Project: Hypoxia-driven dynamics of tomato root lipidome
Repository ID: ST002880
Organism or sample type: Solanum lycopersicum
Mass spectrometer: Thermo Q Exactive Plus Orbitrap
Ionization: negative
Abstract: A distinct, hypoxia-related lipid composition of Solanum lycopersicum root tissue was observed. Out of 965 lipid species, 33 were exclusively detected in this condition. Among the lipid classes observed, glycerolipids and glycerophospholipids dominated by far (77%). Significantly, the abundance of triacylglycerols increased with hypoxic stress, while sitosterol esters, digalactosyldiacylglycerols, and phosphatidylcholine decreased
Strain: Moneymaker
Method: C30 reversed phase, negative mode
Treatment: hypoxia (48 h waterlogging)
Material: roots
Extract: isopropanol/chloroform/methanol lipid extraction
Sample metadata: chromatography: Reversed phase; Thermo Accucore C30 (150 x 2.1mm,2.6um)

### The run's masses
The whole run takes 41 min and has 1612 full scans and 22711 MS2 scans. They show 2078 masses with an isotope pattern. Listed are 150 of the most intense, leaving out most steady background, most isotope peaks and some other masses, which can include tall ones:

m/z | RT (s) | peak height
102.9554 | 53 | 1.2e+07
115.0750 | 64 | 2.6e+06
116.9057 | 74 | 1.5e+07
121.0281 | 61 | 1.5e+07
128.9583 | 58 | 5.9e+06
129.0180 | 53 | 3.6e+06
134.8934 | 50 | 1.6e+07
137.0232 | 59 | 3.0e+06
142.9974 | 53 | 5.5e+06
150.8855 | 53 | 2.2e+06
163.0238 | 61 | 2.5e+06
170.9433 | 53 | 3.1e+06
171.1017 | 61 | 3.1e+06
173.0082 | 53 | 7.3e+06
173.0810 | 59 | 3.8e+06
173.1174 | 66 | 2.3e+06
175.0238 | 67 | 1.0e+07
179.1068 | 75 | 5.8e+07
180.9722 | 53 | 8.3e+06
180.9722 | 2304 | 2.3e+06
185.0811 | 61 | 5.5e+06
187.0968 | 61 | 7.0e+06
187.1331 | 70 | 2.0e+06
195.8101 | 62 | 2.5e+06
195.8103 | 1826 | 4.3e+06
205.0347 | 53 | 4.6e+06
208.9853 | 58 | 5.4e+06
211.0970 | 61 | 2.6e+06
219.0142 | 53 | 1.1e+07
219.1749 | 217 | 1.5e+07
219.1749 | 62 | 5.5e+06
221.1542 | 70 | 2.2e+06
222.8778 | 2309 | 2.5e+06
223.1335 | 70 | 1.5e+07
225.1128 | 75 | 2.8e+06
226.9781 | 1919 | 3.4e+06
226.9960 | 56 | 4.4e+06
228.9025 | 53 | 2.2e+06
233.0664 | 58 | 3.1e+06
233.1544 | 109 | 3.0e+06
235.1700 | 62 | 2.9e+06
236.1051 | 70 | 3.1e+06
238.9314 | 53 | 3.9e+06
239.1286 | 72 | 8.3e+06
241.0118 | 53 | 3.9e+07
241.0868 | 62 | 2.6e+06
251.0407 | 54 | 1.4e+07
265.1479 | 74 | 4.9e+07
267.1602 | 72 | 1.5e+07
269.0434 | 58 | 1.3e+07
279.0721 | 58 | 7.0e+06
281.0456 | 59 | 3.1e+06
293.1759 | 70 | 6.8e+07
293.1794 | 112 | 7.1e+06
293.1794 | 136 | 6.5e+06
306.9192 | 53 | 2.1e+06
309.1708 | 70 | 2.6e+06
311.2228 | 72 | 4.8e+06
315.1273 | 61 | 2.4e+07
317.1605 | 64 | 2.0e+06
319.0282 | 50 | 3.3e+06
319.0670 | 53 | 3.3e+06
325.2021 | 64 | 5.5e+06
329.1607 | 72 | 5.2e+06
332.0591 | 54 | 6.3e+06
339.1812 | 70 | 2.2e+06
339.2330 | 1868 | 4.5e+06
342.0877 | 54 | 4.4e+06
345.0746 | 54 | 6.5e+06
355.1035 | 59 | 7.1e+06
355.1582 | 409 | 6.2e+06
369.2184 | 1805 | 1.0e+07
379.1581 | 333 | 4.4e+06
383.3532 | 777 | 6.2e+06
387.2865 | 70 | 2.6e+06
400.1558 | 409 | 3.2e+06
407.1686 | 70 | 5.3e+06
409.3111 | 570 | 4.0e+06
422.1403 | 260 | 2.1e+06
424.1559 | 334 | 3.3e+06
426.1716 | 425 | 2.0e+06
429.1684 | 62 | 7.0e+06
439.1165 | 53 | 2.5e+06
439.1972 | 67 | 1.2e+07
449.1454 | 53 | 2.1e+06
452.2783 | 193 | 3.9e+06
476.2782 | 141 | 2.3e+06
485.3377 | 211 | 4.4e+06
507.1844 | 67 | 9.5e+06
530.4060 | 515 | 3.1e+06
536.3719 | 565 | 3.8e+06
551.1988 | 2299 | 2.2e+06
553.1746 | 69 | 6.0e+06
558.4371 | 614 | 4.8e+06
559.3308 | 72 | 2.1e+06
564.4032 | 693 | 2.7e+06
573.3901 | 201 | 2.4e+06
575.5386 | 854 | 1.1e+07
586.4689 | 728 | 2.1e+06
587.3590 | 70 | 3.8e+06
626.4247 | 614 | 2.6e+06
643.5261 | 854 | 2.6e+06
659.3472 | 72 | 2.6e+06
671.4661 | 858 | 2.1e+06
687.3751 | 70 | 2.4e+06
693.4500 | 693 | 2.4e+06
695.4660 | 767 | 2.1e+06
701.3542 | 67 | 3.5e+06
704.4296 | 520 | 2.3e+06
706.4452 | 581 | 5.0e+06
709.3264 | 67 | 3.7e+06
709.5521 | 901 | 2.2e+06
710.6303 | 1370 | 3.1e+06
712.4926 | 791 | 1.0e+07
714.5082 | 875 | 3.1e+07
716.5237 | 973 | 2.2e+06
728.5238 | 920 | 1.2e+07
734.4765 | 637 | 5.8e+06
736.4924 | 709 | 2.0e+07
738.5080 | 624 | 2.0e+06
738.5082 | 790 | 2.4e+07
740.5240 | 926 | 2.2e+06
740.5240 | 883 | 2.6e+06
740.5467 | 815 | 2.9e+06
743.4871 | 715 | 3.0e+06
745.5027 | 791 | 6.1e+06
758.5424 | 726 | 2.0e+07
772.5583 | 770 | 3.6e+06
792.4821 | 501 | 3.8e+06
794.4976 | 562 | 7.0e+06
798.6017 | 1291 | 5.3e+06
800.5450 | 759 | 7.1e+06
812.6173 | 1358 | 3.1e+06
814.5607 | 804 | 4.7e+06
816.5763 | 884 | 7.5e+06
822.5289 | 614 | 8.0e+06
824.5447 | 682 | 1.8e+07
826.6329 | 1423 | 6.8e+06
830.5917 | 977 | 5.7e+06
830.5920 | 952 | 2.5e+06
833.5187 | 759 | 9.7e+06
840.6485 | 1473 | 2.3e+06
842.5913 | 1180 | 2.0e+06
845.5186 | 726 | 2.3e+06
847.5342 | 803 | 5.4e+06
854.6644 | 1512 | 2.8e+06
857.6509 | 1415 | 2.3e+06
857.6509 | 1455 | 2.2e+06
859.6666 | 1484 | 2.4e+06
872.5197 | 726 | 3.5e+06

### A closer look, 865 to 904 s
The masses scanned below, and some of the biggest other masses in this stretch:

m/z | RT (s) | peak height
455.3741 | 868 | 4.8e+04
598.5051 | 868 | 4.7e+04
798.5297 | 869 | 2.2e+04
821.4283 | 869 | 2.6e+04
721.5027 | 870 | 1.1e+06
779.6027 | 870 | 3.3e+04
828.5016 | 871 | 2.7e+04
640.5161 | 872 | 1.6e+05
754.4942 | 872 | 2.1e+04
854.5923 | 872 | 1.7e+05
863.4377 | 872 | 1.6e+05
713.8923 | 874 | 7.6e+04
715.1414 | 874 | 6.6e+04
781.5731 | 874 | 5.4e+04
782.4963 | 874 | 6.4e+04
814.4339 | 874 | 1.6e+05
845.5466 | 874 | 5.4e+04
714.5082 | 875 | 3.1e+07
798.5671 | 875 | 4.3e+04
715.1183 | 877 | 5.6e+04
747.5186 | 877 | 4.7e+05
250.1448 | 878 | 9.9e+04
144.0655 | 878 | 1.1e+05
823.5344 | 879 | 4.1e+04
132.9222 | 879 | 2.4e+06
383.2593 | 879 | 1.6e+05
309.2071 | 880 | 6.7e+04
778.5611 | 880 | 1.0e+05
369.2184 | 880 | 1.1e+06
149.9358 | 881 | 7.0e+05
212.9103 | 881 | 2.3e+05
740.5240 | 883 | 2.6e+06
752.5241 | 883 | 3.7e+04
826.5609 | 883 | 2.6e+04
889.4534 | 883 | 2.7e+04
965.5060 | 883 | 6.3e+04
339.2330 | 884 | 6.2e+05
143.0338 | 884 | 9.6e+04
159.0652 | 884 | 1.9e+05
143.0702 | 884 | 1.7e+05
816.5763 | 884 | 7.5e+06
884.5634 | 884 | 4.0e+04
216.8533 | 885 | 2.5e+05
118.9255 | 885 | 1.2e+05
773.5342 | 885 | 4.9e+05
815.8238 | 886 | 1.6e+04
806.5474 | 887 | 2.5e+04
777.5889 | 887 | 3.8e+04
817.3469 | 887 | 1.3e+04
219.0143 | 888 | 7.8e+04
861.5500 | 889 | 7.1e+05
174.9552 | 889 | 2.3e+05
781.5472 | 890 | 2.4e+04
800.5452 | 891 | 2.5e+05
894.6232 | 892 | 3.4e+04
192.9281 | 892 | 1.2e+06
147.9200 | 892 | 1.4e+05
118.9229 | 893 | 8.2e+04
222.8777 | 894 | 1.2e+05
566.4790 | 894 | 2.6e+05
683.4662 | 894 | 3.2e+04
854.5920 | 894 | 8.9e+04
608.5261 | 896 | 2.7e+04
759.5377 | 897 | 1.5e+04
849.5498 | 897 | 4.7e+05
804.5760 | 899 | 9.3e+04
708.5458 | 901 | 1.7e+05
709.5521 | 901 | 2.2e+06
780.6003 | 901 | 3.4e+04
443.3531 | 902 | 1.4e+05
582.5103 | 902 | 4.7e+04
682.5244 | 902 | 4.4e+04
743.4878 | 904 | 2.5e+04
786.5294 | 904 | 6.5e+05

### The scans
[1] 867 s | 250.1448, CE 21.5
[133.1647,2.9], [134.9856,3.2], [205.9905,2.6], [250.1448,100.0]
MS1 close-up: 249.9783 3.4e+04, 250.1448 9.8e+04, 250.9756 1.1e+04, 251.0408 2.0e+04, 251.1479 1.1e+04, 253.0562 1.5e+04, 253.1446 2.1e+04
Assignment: Reads as inorganic or metal-containing ion. A better scan would help confirm this.

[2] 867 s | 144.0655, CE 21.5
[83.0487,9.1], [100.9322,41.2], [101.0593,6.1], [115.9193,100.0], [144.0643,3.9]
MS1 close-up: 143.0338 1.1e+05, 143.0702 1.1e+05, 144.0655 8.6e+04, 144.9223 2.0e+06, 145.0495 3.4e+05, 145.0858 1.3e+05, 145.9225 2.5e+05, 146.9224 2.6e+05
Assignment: Reads as inorganic or metal-containing ion.

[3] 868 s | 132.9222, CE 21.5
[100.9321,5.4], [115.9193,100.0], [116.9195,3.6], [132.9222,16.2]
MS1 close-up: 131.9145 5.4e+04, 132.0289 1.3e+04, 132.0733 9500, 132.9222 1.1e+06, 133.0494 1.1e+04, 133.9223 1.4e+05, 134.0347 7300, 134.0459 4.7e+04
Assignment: Reads as inorganic or metal-containing ion. A better scan would help confirm this.

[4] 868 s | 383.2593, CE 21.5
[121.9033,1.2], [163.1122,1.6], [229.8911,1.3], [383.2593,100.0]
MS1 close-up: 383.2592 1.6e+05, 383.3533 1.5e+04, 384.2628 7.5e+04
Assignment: Ion formula probably C25H35O3-.

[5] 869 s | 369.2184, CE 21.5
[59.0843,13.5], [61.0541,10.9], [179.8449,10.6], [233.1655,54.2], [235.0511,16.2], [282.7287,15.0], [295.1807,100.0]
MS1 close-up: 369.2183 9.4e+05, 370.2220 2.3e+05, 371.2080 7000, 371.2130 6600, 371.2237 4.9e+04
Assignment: Ion formula probably C22H29N2O3-. A better scan would help confirm this.
Peaks: 295.1807 C19H23N2O- (C3H6O2 lost); 233.1655 C14H21N2O- (C8H8O2 lost)

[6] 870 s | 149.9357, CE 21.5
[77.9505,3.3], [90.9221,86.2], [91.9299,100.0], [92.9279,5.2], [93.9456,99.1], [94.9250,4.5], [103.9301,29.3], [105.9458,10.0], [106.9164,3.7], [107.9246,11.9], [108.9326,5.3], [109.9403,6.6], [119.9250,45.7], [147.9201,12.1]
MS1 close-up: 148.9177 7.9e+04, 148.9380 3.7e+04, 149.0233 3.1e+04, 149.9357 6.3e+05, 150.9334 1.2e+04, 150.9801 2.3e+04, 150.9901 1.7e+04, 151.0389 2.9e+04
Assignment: Reads as inorganic or metal-containing ion.

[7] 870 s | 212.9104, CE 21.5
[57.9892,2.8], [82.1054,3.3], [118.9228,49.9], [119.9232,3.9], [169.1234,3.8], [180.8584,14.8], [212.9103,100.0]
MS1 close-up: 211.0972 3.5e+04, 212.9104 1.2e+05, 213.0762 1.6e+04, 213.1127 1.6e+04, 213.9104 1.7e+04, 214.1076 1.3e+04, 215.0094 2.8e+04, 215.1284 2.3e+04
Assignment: Reads as inorganic or metal-containing ion. A better scan would help confirm this.

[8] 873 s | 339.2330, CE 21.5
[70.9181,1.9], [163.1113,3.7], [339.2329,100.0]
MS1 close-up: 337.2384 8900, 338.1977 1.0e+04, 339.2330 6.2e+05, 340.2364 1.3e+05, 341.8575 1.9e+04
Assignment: The ion is C23H31O2-. A better scan would help confirm this.

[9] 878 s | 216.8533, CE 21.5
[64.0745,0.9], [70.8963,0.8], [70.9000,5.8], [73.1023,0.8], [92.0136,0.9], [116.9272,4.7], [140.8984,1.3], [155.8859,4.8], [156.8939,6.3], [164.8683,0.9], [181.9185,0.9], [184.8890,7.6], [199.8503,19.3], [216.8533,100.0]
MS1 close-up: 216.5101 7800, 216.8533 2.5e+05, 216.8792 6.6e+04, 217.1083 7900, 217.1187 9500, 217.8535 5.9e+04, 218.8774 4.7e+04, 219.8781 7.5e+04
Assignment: Reads as inorganic or metal-containing ion.

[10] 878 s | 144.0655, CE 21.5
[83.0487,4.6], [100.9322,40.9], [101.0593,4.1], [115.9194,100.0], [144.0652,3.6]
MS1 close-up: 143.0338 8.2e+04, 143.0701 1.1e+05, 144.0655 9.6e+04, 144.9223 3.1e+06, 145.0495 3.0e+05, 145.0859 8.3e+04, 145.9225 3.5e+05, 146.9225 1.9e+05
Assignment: Reads as inorganic or metal-containing ion.

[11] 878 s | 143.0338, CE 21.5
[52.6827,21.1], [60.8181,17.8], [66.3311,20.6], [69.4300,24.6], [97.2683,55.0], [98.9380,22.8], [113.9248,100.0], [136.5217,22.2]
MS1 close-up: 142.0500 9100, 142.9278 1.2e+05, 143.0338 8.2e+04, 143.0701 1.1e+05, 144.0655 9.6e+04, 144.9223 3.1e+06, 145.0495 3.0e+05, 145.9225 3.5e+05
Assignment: Reads as inorganic or metal-containing ion. The spectrum may be mixed.

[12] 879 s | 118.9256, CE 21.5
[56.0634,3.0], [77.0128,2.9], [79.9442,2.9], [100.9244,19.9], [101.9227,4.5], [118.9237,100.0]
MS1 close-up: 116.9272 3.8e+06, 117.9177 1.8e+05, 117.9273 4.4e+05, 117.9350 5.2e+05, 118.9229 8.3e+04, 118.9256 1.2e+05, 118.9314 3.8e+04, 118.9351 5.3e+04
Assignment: Reads as inorganic or metal-containing ion. The spectrum may be mixed.

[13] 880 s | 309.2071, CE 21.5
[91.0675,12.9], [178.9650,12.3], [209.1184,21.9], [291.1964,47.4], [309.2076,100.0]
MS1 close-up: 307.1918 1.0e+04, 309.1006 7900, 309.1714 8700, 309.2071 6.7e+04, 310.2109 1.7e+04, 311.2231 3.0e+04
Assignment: Ion C18H29O4-, likely [M-H]- of C18H30O4; structure open.
Peaks: 309.2076 C18H29O4- (precursor); 291.1964 C18H27O3- (H2O lost); 209.1184 C12H17O3- (C6H12O lost)

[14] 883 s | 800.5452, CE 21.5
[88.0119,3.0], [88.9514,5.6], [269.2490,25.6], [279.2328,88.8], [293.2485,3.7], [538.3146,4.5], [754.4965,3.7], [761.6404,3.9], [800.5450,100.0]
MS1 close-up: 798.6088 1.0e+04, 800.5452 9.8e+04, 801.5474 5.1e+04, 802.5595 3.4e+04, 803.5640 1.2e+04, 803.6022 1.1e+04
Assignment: Probably PS 37:2, C43H80NO10P, as [M-H]-.
Peaks: 800.5450 C43H79NO10P- (precursor); 538.3146 C25H49NO9P-; 293.2485 C19H33O2-; 279.2328 C18H31O2-; 269.2490 C17H33O2-

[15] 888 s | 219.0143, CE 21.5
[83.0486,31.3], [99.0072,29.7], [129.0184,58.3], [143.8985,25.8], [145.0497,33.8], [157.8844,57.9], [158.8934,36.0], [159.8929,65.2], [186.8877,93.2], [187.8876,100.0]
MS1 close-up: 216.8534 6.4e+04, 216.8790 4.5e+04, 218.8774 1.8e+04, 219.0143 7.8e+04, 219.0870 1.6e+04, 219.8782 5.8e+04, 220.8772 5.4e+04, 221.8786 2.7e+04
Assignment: Reads as inorganic or metal-containing ion.

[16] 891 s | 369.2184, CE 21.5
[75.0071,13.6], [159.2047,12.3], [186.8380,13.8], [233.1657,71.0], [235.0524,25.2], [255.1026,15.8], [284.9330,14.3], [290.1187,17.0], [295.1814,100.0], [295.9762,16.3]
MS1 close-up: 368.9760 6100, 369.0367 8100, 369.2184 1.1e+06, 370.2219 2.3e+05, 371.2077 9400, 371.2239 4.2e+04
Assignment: The ion is C22H29N2O3-. A better scan would help confirm this.
Peaks: 295.1814 C19H23N2O- (C3H6O2 lost); 255.1026 C16H15O3- (C6H14N2 lost); 233.1657 C14H21N2O- (C8H8O2 lost)

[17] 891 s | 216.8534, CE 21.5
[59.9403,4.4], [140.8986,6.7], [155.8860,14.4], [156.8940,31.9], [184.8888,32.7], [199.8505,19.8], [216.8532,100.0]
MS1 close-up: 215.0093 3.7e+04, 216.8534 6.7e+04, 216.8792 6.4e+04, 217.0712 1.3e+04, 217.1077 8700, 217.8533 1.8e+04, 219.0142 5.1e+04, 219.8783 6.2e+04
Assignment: Reads as inorganic or metal-containing ion. The spectrum may be mixed.

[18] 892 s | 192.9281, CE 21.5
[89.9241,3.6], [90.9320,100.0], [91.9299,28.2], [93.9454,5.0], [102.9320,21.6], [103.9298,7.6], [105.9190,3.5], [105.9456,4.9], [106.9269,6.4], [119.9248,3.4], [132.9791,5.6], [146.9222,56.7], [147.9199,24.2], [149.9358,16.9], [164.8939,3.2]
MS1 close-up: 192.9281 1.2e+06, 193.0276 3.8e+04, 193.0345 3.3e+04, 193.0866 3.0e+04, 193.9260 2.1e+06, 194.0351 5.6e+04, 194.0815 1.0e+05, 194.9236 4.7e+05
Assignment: Reads as inorganic or metal-containing ion.

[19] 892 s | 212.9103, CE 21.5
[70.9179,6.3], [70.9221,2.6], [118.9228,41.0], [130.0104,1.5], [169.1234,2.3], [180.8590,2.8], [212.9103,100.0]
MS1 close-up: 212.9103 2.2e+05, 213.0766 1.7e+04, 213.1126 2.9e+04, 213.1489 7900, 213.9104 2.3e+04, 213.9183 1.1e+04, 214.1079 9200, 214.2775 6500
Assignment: Reads as inorganic or metal-containing ion. A better scan would help confirm this.

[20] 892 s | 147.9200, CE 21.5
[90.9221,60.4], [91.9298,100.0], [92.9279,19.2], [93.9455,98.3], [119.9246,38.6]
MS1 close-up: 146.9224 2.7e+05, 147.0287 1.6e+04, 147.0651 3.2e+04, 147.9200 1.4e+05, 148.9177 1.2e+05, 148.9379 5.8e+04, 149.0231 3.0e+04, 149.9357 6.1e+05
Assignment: Reads as inorganic or metal-containing ion.

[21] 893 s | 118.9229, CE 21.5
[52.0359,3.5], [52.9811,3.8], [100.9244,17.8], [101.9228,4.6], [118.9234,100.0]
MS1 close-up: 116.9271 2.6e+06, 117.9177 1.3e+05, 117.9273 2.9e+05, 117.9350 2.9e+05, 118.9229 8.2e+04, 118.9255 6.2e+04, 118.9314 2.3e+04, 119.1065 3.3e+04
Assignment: Reads as inorganic or metal-containing ion. The spectrum may be mixed.

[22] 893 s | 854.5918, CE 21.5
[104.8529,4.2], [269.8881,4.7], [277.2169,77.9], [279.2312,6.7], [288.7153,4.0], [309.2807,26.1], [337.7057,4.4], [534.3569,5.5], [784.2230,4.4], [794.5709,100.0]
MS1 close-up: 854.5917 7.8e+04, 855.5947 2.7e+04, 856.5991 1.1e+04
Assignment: PC 18:3_20:1, C46H84NO8P, [M+HCOO]-; phosphatidylcholine by its class-specific fragments.
Peaks: 794.5709 C45H81NO8P- (C2H4O2 lost); 534.3569 C27H53NO7P-; 309.2807 C20H37O2-; 277.2169 C18H29O2-

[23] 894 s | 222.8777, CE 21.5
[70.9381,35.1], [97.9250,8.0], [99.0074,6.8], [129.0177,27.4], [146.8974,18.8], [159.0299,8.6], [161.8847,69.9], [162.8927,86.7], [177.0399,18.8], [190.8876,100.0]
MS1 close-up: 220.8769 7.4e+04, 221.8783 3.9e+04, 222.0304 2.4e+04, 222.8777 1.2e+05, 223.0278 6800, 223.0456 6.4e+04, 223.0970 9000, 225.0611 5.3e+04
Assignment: Reads as inorganic or metal-containing ion.

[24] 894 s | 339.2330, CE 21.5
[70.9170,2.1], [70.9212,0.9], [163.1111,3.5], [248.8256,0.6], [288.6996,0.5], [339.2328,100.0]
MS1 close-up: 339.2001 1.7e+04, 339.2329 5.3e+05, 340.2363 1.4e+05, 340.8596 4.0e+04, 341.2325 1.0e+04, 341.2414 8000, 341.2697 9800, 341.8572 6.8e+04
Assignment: The ion is C23H31O2-. A better scan would help confirm this.

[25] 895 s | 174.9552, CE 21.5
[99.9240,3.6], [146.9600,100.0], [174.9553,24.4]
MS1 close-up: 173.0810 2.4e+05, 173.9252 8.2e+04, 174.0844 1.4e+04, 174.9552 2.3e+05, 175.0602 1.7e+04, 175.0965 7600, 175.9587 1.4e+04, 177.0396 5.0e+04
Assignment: Reads as inorganic or metal-containing ion. A better scan would help confirm this.

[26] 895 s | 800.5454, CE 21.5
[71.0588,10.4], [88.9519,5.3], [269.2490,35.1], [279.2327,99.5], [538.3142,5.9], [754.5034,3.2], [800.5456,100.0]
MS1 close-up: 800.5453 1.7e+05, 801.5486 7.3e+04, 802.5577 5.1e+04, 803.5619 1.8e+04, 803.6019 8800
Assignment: Probably PS 37:2, C43H80NO10P, as [M-H]-.
Peaks: 800.5456 C43H79NO10P- (precursor); 538.3142 C25H49NO9P-; 279.2327 C18H31O2-; 269.2490 C17H33O2-

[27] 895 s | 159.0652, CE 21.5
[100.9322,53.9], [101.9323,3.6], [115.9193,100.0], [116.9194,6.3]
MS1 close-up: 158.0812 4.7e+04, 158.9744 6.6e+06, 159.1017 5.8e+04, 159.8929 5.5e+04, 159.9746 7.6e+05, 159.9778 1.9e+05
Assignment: Reads as inorganic or metal-containing ion. The spectrum may be mixed.

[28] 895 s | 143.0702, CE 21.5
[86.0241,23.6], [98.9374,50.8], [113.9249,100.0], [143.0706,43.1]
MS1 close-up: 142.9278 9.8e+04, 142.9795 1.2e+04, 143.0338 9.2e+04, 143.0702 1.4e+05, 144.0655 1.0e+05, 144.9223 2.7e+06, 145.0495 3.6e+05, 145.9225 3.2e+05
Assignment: Reads as inorganic or metal-containing ion. A better scan would help confirm this. The spectrum may be mixed.

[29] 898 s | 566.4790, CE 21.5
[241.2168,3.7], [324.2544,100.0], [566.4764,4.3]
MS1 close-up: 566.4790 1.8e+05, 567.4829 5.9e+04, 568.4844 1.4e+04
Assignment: The ion is C34H64NO5-.
Peaks: 566.4764 C34H64NO5- (precursor); 324.2544 C19H34NO3-

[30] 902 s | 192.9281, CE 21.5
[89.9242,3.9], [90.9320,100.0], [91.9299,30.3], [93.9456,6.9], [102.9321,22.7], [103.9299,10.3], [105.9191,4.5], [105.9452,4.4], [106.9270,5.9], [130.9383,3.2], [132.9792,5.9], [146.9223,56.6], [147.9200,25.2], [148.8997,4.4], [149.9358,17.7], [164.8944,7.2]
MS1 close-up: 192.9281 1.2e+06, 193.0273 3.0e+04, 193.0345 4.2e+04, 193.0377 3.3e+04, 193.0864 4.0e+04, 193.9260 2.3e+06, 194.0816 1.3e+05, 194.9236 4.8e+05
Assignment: Reads as inorganic or metal-containing ion.

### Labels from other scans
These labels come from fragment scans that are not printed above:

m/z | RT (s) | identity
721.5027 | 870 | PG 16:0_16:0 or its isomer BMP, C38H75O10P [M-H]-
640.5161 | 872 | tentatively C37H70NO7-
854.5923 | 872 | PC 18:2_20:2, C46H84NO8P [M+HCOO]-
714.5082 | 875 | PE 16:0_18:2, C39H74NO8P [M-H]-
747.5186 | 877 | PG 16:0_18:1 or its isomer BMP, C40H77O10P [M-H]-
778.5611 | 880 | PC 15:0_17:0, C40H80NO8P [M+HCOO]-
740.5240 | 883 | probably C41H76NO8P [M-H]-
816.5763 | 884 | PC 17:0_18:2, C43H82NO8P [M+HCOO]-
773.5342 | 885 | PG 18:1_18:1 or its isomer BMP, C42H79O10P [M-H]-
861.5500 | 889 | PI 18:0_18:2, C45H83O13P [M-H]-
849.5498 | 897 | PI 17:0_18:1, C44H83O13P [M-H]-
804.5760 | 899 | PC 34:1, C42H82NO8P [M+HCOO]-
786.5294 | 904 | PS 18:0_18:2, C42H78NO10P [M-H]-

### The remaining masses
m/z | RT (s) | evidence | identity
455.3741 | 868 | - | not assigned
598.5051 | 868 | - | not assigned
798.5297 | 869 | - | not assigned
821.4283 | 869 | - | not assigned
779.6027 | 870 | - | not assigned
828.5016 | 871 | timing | probably [M+CF3COO]- of the molecule that gives 714.5082 (PE 16:0_18:2)
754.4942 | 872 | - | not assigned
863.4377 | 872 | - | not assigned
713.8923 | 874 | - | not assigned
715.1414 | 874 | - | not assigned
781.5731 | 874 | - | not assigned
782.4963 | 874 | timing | probably [M-H+HCOONa]- of the molecule that gives 714.5082 (PE 16:0_18:2)
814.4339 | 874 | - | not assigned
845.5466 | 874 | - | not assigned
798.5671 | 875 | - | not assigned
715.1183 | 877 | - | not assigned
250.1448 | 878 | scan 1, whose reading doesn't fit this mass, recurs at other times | not assigned (perhaps background, or a peak's tail)
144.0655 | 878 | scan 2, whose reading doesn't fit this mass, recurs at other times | not assigned (perhaps background, or a peak's tail)
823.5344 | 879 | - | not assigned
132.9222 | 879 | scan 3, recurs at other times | probably an inorganic or metal-containing ion (perhaps background, or a peak's tail)
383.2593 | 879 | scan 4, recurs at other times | tentatively C25H35O3- (perhaps background, or a peak's tail)
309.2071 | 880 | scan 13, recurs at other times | probably C18H30O4 [M-H]- (perhaps background, or a peak's tail)
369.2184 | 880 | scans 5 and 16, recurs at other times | tentatively C22H29N2O3- (perhaps background, or a peak's tail)
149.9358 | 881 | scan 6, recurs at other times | probably an inorganic or metal-containing ion (perhaps background, or a peak's tail)
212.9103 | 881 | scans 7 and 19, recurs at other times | probably an inorganic or metal-containing ion (perhaps background, or a peak's tail)
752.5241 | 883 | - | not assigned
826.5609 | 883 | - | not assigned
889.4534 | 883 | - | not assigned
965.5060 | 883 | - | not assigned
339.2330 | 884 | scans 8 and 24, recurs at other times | probably C23H31O2- (perhaps background, or a peak's tail)
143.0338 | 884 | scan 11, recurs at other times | probably an inorganic or metal-containing ion (perhaps background, or a peak's tail)
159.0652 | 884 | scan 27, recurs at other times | probably an inorganic or metal-containing ion (perhaps background, or a peak's tail)
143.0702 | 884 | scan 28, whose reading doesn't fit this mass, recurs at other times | not assigned (perhaps background, or a peak's tail)
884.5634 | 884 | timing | probably [M+HCOO+HCOONa]- of the molecule that gives 816.5763 (PC 17:0_18:2)
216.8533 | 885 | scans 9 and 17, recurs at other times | probably an inorganic or metal-containing ion (perhaps background, or a peak's tail)
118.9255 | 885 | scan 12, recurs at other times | probably an inorganic or metal-containing ion (perhaps background, or a peak's tail)
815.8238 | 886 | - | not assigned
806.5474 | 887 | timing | probably [M+Cl]- of the molecule that gives 816.5763 (PC 17:0_18:2)
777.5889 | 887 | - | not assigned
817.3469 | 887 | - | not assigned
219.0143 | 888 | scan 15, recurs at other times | probably an inorganic or metal-containing ion (perhaps background, or a peak's tail)
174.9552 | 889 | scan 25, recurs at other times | probably an inorganic or metal-containing ion (perhaps background, or a peak's tail)
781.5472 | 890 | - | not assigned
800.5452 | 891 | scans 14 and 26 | likely PS 37:2, C43H80NO10P [M-H]-
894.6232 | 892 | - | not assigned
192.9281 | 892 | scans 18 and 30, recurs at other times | probably an inorganic or metal-containing ion (perhaps background, or a peak's tail)
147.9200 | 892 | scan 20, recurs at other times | probably an inorganic or metal-containing ion (perhaps background, or a peak's tail)
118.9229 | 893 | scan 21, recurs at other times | probably an inorganic or metal-containing ion (perhaps background, or a peak's tail)
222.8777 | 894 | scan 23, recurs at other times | probably an inorganic or metal-containing ion (perhaps background, or a peak's tail)
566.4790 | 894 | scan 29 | C34H64NO5-
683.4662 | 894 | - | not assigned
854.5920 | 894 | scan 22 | PC 18:3_20:1, C46H84NO8P [M+HCOO]-
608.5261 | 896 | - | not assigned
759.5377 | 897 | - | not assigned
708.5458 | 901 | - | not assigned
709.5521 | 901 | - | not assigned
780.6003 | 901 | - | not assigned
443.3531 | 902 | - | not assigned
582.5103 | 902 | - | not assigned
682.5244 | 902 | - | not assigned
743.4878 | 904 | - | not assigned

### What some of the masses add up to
- At 875 s, 3 masses probably come from one molecule, PE 16:0_18:2 (C39H74NO8P): 714.5082 [M-H]-, 782.4963 [M-H+HCOONa]- and 828.5016 [M+CF3COO]-.
- At 884 s, 3 masses probably come from one molecule, PC 17:0_18:2 (C43H82NO8P): 816.5763 [M+HCOO]-, 806.5474 [M+Cl]- and 884.5634 [M+HCOO+HCOONa]-.